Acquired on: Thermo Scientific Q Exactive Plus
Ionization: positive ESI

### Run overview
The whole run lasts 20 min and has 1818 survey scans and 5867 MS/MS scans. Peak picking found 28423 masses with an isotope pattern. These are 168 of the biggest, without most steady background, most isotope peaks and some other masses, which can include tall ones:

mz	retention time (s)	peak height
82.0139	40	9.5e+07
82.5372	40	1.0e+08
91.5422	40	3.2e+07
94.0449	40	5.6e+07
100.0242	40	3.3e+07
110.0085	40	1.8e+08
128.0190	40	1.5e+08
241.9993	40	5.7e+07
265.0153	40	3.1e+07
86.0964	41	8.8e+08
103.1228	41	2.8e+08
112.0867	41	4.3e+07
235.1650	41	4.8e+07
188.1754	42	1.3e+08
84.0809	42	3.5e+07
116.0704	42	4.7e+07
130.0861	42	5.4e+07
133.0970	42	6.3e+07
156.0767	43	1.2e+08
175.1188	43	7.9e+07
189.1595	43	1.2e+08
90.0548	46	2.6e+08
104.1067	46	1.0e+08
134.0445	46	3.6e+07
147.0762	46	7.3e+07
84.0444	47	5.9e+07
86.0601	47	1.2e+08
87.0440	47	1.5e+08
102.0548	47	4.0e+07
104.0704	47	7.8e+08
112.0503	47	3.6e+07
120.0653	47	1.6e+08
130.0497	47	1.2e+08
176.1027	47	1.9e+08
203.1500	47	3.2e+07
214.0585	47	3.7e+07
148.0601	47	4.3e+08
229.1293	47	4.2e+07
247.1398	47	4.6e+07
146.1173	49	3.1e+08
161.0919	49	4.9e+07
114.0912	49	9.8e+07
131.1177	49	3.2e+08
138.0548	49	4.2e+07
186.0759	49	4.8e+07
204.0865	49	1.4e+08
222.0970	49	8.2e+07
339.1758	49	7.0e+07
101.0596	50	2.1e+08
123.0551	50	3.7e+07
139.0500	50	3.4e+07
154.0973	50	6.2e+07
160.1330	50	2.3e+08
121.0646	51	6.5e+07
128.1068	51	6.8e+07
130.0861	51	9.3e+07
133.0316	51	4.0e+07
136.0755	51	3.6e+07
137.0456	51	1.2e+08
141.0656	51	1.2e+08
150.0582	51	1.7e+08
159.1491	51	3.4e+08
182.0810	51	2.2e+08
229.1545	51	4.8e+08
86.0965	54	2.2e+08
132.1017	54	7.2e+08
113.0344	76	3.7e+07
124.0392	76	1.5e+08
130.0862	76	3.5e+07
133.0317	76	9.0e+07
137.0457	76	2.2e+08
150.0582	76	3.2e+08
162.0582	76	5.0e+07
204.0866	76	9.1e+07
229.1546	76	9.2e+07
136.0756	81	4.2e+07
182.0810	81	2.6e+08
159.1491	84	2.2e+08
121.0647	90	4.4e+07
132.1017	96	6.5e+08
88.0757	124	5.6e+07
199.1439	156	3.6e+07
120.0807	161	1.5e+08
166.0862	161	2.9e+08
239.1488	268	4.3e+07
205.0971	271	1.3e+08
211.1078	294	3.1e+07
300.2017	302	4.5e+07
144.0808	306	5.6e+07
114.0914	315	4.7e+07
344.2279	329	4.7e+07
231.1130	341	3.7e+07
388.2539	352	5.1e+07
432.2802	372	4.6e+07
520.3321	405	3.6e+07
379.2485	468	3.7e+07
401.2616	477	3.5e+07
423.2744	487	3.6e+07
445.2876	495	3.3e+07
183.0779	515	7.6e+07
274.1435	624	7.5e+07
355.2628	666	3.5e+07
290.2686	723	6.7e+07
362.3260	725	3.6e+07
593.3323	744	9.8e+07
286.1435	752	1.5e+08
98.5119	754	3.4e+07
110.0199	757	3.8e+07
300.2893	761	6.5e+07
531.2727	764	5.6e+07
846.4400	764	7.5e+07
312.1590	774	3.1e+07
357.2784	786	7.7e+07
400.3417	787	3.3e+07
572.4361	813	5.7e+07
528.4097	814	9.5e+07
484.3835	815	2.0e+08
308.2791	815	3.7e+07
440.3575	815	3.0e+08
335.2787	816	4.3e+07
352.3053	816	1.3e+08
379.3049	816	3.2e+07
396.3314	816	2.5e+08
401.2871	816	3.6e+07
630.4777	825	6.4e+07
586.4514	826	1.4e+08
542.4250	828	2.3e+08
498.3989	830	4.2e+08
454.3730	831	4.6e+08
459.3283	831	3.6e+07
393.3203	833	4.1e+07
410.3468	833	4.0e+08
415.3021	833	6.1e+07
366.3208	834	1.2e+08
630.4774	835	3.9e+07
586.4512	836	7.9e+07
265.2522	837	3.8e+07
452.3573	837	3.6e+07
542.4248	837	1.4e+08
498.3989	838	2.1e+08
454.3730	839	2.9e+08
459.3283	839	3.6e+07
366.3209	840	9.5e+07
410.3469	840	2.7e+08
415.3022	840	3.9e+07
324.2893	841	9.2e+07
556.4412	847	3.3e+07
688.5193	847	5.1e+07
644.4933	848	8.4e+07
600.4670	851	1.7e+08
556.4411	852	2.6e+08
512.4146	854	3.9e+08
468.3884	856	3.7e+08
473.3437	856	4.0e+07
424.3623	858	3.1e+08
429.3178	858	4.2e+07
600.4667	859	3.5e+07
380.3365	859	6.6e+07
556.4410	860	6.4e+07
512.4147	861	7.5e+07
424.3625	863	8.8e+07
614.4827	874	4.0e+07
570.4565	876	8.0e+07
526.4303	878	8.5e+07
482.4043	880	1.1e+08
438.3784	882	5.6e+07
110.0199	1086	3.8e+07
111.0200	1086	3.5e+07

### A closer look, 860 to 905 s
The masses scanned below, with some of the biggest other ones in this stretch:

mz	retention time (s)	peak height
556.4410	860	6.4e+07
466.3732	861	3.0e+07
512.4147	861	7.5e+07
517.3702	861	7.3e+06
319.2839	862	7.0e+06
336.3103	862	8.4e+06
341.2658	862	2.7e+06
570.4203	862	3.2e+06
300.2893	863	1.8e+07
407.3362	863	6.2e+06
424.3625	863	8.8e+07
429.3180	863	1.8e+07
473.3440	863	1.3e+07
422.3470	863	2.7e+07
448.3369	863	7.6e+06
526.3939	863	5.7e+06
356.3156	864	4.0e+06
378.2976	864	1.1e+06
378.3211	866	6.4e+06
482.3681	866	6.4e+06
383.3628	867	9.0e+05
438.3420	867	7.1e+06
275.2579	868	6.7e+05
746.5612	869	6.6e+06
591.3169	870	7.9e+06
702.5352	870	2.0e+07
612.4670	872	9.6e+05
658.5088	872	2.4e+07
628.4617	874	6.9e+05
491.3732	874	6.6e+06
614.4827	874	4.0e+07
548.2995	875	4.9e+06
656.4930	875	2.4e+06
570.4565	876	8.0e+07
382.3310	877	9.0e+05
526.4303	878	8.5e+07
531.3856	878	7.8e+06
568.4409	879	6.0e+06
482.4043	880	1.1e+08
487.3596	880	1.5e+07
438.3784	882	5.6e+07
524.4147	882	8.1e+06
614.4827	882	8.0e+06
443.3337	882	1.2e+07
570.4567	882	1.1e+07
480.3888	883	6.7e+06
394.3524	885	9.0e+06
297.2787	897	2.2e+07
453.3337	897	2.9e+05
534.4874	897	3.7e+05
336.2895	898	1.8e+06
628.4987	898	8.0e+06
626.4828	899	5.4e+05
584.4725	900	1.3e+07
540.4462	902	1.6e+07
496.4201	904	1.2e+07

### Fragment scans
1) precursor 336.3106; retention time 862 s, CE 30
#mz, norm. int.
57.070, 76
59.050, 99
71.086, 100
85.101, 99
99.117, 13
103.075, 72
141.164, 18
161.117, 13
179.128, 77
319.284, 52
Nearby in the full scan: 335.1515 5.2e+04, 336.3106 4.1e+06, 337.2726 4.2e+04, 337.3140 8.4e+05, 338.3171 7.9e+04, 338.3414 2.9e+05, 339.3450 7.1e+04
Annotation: Ion C18H42NO4+, likely [M+NH4]+ of C18H38O4; structure open. Estimated probability 0.93.
Peaks: 57.070 C4H9+; 59.050 C3H7O+; 71.086 C5H11+; 85.101 C6H13+; 99.117 C7H15+; 103.075 C5H11O2+; 141.164 C10H21+; 161.117 C8H17O3+; 179.128 C8H19O4+; 319.284 C18H39O4+ (loss of NH3)

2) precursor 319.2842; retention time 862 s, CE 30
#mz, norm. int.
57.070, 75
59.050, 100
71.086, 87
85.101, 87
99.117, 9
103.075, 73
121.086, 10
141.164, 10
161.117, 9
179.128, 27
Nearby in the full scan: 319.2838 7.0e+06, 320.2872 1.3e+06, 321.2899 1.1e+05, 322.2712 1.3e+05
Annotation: Elutes with scan 1, and the two masses fit one molecule, C18H38O4, as [M+NH4]+ there and [M+H]+ here. That would make the ion C18H39O4+.
Peaks: 57.070 C4H9+; 59.050 C3H7O+; 71.086 C5H11+; 85.101 C6H13+; 99.117 C7H15+; 103.075 C5H11O2+; 121.086 C5H13O3+; 141.164 C10H21+; 161.117 C8H17O3+; 179.128 C8H19O4+

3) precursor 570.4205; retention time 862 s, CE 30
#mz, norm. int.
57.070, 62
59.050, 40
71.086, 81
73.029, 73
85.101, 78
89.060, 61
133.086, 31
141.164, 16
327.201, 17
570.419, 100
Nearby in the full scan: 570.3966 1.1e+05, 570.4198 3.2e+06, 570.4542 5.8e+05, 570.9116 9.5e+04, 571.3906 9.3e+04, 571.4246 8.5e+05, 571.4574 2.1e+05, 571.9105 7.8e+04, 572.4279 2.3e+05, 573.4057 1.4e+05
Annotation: Ion C28H60NO10+, likely [M+NH4]+ of C28H56O10; structure open. Estimated probability 0.90. Likely class: Carboxylic acids and derivatives.
Peaks: 57.070 C4H9+; 59.050 C3H7O+; 71.086 C5H11+; 73.029 C3H5O2+; 85.101 C6H13+; 89.060 C4H9O2+; 133.086 C6H13O3+; 141.164 C10H21+; 327.201 C14H31O8+; 570.419 C28H60NO10+ (precursor)

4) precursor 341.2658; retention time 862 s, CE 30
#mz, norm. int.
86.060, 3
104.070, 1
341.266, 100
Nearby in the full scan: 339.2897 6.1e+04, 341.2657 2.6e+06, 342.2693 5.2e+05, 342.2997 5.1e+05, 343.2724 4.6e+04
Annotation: Comes out with scan 1, and the two masses fit one molecule, C18H38O4, as [M+NH4]+ there and [M+Na]+ here. The ion is then C18H38NaO4+.

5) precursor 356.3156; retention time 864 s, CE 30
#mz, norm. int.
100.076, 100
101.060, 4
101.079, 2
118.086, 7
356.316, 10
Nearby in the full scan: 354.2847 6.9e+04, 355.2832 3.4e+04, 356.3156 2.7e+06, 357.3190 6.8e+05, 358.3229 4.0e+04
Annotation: Ion C21H42NO3+, likely [M+H]+ of C21H41NO3; structure open. Estimated probability 0.99.
Peaks: 100.076 C5H10NO+; 101.060 C5H9O2+; 118.086 C5H12NO2+; 356.316 C21H42NO3+ (precursor)

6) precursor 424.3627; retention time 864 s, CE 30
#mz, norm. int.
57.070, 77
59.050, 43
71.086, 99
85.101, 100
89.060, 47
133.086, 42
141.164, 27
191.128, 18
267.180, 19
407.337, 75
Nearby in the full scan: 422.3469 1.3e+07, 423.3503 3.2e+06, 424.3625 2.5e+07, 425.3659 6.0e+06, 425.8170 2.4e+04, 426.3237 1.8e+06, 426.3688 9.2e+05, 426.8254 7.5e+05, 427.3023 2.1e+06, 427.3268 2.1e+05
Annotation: Ion C22H50NO6+, likely [M+NH4]+ of C22H46O6; structure open. Estimated probability 0.95. Likely class: Organooxygen compounds.
Peaks: 57.070 C4H9+; 59.050 C3H7O+; 71.086 C5H11+; 85.101 C6H13+; 141.164 C10H21+; 191.128 C9H19O4+; 267.180 C12H27O6+; 407.337 C22H47O6+ (loss of NH3)

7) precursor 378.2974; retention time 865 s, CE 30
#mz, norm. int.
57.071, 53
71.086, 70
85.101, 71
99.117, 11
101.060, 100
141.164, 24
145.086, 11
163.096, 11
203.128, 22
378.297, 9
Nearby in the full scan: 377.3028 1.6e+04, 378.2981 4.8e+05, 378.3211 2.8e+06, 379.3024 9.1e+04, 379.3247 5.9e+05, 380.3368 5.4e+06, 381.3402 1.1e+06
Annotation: Elutes with scan 5, and together they fit one molecule, C21H41NO3, as [M+H]+ there and [M+Na]+ here. So this ion is probably C21H41NNaO3+.
Peaks: 57.071 C4H9+; 71.086 C5H11+; 85.101 C6H13+; 99.117 C7H15+; 101.060 C5H9O2+; 141.164 C10H21+; 145.086 C7H13O3+; 378.297 C21H41NNaO3+ (precursor)

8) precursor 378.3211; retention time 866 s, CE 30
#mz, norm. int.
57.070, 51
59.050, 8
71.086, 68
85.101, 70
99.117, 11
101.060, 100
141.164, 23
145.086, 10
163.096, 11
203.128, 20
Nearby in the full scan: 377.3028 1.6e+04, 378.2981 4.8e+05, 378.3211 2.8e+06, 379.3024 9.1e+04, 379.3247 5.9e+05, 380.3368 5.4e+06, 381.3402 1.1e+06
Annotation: Ion C20H44NO5+, likely [M+NH4]+ of C20H40O5; structure open. Estimated probability 0.96.
Peaks: 57.070 C4H9+; 59.050 C3H7O+; 71.086 C5H11+; 85.101 C6H13+; 99.117 C7H15+; 101.060 C5H9O2+; 141.164 C10H21+; 145.086 C7H13O3+; 163.096 C7H15O4+; 203.128 C10H19O4+

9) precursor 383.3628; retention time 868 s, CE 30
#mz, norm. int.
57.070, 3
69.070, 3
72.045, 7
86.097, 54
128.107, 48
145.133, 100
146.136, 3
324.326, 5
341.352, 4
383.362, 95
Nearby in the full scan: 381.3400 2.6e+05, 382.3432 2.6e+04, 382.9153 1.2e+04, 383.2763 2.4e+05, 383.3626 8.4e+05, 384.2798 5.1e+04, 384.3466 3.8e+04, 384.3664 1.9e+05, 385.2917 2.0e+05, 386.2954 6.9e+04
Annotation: Ion C23H47N2O2+, likely [M+H]+ of C23H46N2O2; structure open. Estimated probability 0.99.
Peaks: 72.045 C3H6NO+; 86.097 C5H12N+; 128.107 C7H14NO+; 145.133 C7H17N2O+; 324.326 C21H42NO+ (loss of C2H5NO); 341.352 C21H45N2O+ (loss of C2H2O); 383.362 C23H47N2O2+ (precursor)
Possible structures for C23H46N2O2 [M+H]+ (probability): CCCCCCCCCCCCCCCC(=O)NCCCCCNC(C)=O (in silico) 0.19; none of these 0.81

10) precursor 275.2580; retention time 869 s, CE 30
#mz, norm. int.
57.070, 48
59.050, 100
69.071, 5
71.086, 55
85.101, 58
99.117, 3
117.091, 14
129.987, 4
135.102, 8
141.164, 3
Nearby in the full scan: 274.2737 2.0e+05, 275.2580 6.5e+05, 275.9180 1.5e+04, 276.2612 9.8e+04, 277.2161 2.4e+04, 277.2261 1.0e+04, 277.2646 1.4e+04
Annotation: Ion C16H35O3+, likely [M+H]+ of C16H34O3; structure open. Estimated probability 0.98.
Peaks: 57.070 C4H9+; 59.050 C3H7O+; 69.071 C5H9+; 71.086 C5H11+; 85.101 C6H13+; 117.091 C6H13O2+; 135.102 C6H15O3+
Possible structures for C16H34O3 [M+H]+ (probability): 1-(1-decoxypropan-2-yloxy)propan-2-ol, CCCCCCCCCCOCC(C)OCC(C)O 0.11; CC(C)CCCC(C)CCOCC(C)OCC(C)O (in silico) 0.08; none of these 0.81

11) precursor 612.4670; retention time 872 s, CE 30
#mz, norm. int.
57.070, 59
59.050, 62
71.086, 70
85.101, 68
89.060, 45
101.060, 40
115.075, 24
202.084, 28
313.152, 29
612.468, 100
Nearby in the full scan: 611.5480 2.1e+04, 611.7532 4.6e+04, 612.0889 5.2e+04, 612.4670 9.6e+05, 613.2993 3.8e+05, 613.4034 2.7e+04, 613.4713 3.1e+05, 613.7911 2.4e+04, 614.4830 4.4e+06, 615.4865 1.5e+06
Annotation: Ion C31H66NO10+, likely [M+NH4]+ of C31H62O10; structure open. Estimated probability 0.94.
Peaks: 57.070 C4H9+; 59.050 C3H7O+; 71.086 C5H11+; 85.101 C6H13+; 89.060 C4H9O2+; 101.060 C5H9O2+; 115.075 C6H11O2+; 612.468 C31H66NO10+ (precursor)

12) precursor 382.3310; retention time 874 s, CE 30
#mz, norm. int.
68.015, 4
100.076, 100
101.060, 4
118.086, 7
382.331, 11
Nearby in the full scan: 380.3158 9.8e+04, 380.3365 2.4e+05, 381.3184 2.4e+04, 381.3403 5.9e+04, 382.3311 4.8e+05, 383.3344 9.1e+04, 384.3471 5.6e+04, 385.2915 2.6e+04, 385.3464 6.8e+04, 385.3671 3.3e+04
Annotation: A weak lead: FA 18:1 amide of valine, C23H43NO3, [M+H]+. Estimated probability 0.51.
Peaks: 100.076 C5H10NO+; 101.060 C5H9O2+; 118.086 C5H12NO2+; 382.331 C23H44NO3+ (precursor)

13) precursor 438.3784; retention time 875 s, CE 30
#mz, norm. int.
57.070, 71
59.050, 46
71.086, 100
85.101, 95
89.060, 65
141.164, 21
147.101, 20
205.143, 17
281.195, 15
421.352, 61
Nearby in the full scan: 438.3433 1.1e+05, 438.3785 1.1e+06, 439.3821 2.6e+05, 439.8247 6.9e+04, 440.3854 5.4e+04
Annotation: Ion C23H52NO6+, likely [M+NH4]+ of C23H48O6; structure open. Estimated probability 0.96.
Peaks: 57.070 C4H9+; 59.050 C3H7O+; 71.086 C5H11+; 85.101 C6H13+; 141.164 C10H21+; 147.101 C7H15O3+; 205.143 C10H21O4+; 281.195 C13H29O6+; 421.352 C23H49O6+ (loss of NH3)
Possible structures for C23H48O6 [M+NH4]+ (probability): CCCCCCCCCCOCC(C)OCC(C)OCC(C)OCCOCCO (in silico) 0.16; none of these 0.84

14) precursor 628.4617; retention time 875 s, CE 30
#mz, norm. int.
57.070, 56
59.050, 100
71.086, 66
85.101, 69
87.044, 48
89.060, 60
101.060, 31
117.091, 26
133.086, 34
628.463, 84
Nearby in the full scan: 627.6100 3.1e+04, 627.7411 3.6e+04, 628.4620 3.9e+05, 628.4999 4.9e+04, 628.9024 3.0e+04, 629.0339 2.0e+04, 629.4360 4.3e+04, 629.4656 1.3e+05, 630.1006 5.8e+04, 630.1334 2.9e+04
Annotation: Ion C31H66NO11+, likely [M+NH4]+ of C31H62O11; structure open. Estimated probability 0.97.
Peaks: 57.070 C4H9+; 59.050 C3H7O+; 71.086 C5H11+; 85.101 C6H13+; 87.044 C4H7O2+; 89.060 C4H9O2+; 101.060 C5H9O2+; 117.091 C6H13O2+; 133.086 C6H13O3+; 628.463 C31H66NO11+ (precursor)

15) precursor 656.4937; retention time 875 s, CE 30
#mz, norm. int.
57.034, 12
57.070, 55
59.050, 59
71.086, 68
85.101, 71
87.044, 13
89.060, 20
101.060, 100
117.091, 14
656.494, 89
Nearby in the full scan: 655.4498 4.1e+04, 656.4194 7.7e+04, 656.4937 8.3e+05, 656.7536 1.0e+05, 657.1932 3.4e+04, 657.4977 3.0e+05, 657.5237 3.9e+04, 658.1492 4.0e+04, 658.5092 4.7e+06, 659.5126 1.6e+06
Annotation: Ion C33H70NO11+, likely [M+NH4]+ of C33H66O11; structure open. Estimated probability 0.96.
Peaks: 57.034 C3H5O+; 57.070 C4H9+; 59.050 C3H7O+; 71.086 C5H11+; 85.101 C6H13+; 87.044 C4H7O2+; 89.060 C4H9O2+; 101.060 C5H9O2+; 117.091 C6H13O2+; 656.494 C33H70NO11+ (precursor)

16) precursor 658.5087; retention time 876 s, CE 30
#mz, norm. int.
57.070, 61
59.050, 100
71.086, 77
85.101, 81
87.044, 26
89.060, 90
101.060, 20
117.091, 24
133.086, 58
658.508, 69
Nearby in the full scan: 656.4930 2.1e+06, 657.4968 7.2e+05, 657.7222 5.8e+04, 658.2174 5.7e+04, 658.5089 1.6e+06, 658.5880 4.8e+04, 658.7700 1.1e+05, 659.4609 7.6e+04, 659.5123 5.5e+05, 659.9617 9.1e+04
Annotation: Ion C33H72NO11+, likely [M+NH4]+ of C33H68O11; structure open. Estimated probability 0.93.
Peaks: 57.070 C4H9+; 59.050 C3H7O+; 71.086 C5H11+; 85.101 C6H13+; 87.044 C4H7O2+; 89.060 C4H9O2+; 101.060 C5H9O2+; 117.091 C6H13O2+; 133.086 C6H13O3+; 658.508 C33H72NO11+ (precursor)
Possible structures for C33H68O11 [M+NH4]+ (probability): CCCCCCCCCCOCC(C)OCC(C)OCC(C)OCCOCCOCCOCCOCCOCCOCCO 0.49; none of these 0.51

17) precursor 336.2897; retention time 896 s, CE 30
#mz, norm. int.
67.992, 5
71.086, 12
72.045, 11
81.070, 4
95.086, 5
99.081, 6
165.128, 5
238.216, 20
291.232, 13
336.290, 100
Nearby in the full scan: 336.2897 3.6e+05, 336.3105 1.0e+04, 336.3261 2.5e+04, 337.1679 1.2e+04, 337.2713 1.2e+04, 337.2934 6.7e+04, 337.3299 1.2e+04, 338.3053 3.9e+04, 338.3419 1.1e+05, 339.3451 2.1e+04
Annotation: Ion C21H38NO2+, likely [M+H]+ of C21H37NO2; structure open. Estimated probability 0.72.
Peaks: 71.086 C5H11+; 72.045 C3H6NO+; 81.070 C6H9+; 95.086 C7H11+; 99.081 C6H11O+; 165.128 C11H17O+; 238.216 C15H28NO+ (loss of C6H10O); 291.232 C19H31O2+ (loss of C2H7N); 336.290 C21H38NO2+ (precursor)

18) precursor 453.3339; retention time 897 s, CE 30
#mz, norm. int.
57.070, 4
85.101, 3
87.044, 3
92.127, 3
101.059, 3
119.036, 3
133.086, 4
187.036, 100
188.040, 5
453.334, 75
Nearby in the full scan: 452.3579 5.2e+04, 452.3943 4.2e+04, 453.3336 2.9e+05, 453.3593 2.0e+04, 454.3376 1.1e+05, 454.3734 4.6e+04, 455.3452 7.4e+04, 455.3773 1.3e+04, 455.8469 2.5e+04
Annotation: Ion C28H46NaO3+, likely [M+Na]+ of C28H46O3; structure open. Another ion of the same compound would help confirm this. Estimated probability 0.71.
Peaks: 57.070 C4H9+; 187.036 C9H8NaO3+; 453.334 C28H46NaO3+ (precursor)

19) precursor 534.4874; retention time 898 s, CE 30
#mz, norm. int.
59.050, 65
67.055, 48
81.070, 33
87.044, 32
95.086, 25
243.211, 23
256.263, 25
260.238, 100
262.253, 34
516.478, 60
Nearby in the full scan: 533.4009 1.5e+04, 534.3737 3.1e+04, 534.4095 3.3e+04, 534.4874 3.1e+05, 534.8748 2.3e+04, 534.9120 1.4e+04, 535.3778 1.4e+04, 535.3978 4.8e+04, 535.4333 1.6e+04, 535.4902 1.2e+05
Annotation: Ion formula probably C34H64NO3+. Estimated probability 0.55.
Peaks: 59.050 C3H7O+; 67.055 C5H7+; 81.070 C6H9+; 87.044 C4H7O2+; 95.086 C7H11+; 243.211 C18H27+; 256.263 C16H34NO+; 260.238 C18H30N+; 262.253 C18H32N+; 516.478 C34H62NO2+ (loss of H2O)

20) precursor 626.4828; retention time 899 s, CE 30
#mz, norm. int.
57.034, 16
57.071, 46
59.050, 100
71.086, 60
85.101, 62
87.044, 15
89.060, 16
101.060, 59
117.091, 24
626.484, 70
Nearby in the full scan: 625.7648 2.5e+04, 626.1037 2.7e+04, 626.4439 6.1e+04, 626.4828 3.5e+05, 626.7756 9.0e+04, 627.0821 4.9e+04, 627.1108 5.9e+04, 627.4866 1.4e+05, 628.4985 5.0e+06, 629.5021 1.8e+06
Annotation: Ion C32H68NO10+, likely [M+NH4]+ of C32H64O10; structure open. Estimated probability 0.92.
Peaks: 57.034 C3H5O+; 57.071 C4H9+; 59.050 C3H7O+; 71.086 C5H11+; 85.101 C6H13+; 87.044 C4H7O2+; 89.060 C4H9O2+; 101.060 C5H9O2+; 117.091 C6H13O2+; 626.484 C32H68NO10+ (precursor)

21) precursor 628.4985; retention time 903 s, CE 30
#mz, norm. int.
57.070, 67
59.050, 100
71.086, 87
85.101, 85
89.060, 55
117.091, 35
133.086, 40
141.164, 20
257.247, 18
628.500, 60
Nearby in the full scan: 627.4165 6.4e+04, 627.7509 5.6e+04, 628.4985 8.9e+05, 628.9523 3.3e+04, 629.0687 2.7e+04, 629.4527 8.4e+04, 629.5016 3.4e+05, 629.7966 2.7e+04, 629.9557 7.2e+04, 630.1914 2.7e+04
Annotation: Ion C32H70NO10+, likely [M+NH4]+ of C32H66O10; structure open. Estimated probability 0.95.
Peaks: 57.070 C4H9+; 59.050 C3H7O+; 71.086 C5H11+; 85.101 C6H13+; 89.060 C4H9O2+; 117.091 C6H13O2+; 133.086 C6H13O3+; 141.164 C10H21+; 257.247 C16H33O2+; 628.500 C32H70NO10+ (precursor)
Possible structures for C32H66O10 [M+NH4]+ (probability): CCCCCCCCCCOCC(C)OCC(C)OCC(C)OCC(C)OCCOCCOCCOCCOCCO (in silico) 0.17; none of these 0.83

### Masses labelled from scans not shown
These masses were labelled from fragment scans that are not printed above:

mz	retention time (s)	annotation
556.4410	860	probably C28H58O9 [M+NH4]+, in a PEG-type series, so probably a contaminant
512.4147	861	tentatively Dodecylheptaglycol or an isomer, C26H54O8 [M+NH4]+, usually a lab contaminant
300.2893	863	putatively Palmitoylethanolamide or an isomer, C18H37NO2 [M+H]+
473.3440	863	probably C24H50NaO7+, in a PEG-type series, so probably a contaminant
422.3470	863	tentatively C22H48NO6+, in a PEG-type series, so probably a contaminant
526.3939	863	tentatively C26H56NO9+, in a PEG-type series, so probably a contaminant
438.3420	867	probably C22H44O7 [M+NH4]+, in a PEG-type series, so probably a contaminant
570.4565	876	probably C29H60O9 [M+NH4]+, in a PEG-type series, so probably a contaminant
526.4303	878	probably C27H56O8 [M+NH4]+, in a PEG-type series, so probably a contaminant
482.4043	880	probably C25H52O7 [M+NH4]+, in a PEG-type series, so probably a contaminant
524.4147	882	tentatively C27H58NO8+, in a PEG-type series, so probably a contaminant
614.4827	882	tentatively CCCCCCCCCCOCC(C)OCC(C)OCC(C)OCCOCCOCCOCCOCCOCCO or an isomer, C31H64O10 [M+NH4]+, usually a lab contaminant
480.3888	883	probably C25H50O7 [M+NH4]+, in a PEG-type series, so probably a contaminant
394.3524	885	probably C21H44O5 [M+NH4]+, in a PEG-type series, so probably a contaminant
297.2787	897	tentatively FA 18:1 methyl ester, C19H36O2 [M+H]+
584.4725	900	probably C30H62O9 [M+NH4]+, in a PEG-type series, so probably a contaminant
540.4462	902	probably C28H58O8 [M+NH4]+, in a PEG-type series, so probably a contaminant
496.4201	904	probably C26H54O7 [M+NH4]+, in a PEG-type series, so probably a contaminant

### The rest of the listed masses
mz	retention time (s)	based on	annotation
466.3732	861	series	likely an ethoxylated polymer, one of a series 44.026 Da apart in neutral mass
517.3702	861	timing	probably [M+Na]+ of the molecule that gives 512.4147 (tentatively Dodecylheptaglycol or an isomer), usually a lab contaminant
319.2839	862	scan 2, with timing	probably [M+H]+ of the molecule that gives 336.3103 (C18H38O4), in a PEG-type series, so probably a contaminant
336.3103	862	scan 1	probably C18H38O4 [M+NH4]+, in a PEG-type series, so probably a contaminant
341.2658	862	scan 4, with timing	probably [M+Na]+ of the molecule that gives 336.3103 (C18H38O4), in a PEG-type series, so probably a contaminant
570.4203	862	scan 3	probably C28H56O10 [M+NH4]+, in a PEG-type series, so probably a contaminant
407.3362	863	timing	probably [M+H]+ of the molecule that gives 424.3625 (C22H46O6), in a PEG-type series, so probably a contaminant
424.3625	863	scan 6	probably C22H46O6 [M+NH4]+, in a PEG-type series, so probably a contaminant
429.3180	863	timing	probably [M+Na]+ of the molecule that gives 424.3625 (C22H46O6), in a PEG-type series, so probably a contaminant
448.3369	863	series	likely an ethoxylated polymer, one of a series 44.026 Da apart in neutral mass
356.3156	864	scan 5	probably C21H41NO3 [M+H]+
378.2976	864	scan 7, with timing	probably [M+Na]+ of the molecule that gives 356.3156 (C21H41NO3)
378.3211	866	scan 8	probably C20H40O5 [M+NH4]+, in a PEG-type series, so probably a contaminant
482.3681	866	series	likely an ethoxylated polymer, one of a series 44.026 Da apart in neutral mass
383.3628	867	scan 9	probably C23H46N2O2 [M+H]+
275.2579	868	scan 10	probably C16H34O3 [M+H]+
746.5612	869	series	likely an ethoxylated polymer, one of a series 44.026 Da apart in neutral mass
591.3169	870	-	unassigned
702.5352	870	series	likely an ethoxylated polymer, one of a series 44.026 Da apart in neutral mass
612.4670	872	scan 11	probably C31H62O10 [M+NH4]+
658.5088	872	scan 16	probably C33H68O11 [M+NH4]+, in a PEG-type series, so probably a contaminant
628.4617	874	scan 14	probably C31H62O11 [M+NH4]+
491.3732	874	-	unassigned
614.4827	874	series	likely an ethoxylated polymer, one of a series 44.026 Da apart in neutral mass
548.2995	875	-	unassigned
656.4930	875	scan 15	probably C33H66O11 [M+NH4]+, in a PEG-type series, so probably a contaminant
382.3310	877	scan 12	tentatively FA 18:1 amide of valine, C23H43NO3 [M+H]+
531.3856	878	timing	probably [M+Na]+ of the molecule that gives 526.4303 (C27H56O8), in a PEG-type series, so probably a contaminant
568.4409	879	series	likely an ethoxylated polymer, one of a series 44.026 Da apart in neutral mass
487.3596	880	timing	probably [M+Na]+ of the molecule that gives 482.4043 (C25H52O7), in a PEG-type series, so probably a contaminant
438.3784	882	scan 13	probably C23H48O6 [M+NH4]+, in a PEG-type series, so probably a contaminant
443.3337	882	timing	probably [M+Na]+ of the molecule that gives 438.3784 (C23H48O6), in a PEG-type series, so probably a contaminant
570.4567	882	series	likely an ethoxylated polymer, one of a series 44.026 Da apart in neutral mass
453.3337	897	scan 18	probably C28H46O3 [M+Na]+
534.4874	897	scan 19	tentatively C34H64NO3+
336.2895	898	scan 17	probably C21H37NO2 [M+H]+
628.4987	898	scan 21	probably C32H66O10 [M+NH4]+, in a PEG-type series, so probably a contaminant
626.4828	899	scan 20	probably C32H64O10 [M+NH4]+

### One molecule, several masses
- At 861 s, 2 masses probably come from one molecule, tentatively Dodecylheptaglycol or an isomer (C26H54O8), usually a lab contaminant: 512.4147 [M+NH4]+ and 517.3702 [M+Na]+.
- At 862 s, 3 masses probably come from one molecule, C18H38O4, in a PEG-type series, so probably a contaminant: 336.3103 [M+NH4]+, 319.2839 [M+H]+ and 341.2658 [M+Na]+.
- At 863 s, 3 masses probably come from one molecule, C22H46O6, in a PEG-type series, so probably a contaminant: 424.3625 [M+NH4]+, 407.3362 [M+H]+ and 429.3180 [M+Na]+.
- At 864 s, 2 masses probably come from one molecule, C21H41NO3: 356.3156 [M+H]+ and 378.2976 [M+Na]+.
- At 878 s, 2 masses probably come from one molecule, C27H56O8, in a PEG-type series, so probably a contaminant: 526.4303 [M+NH4]+ and 531.3856 [M+Na]+.
- At 880 s, 2 masses probably come from one molecule, C25H52O7, in a PEG-type series, so probably a contaminant: 482.4043 [M+NH4]+ and 487.3596 [M+Na]+.
- At 882 s, 2 masses probably come from one molecule, C23H48O6, in a PEG-type series, so probably a contaminant: 438.3784 [M+NH4]+ and 443.3337 [M+Na]+.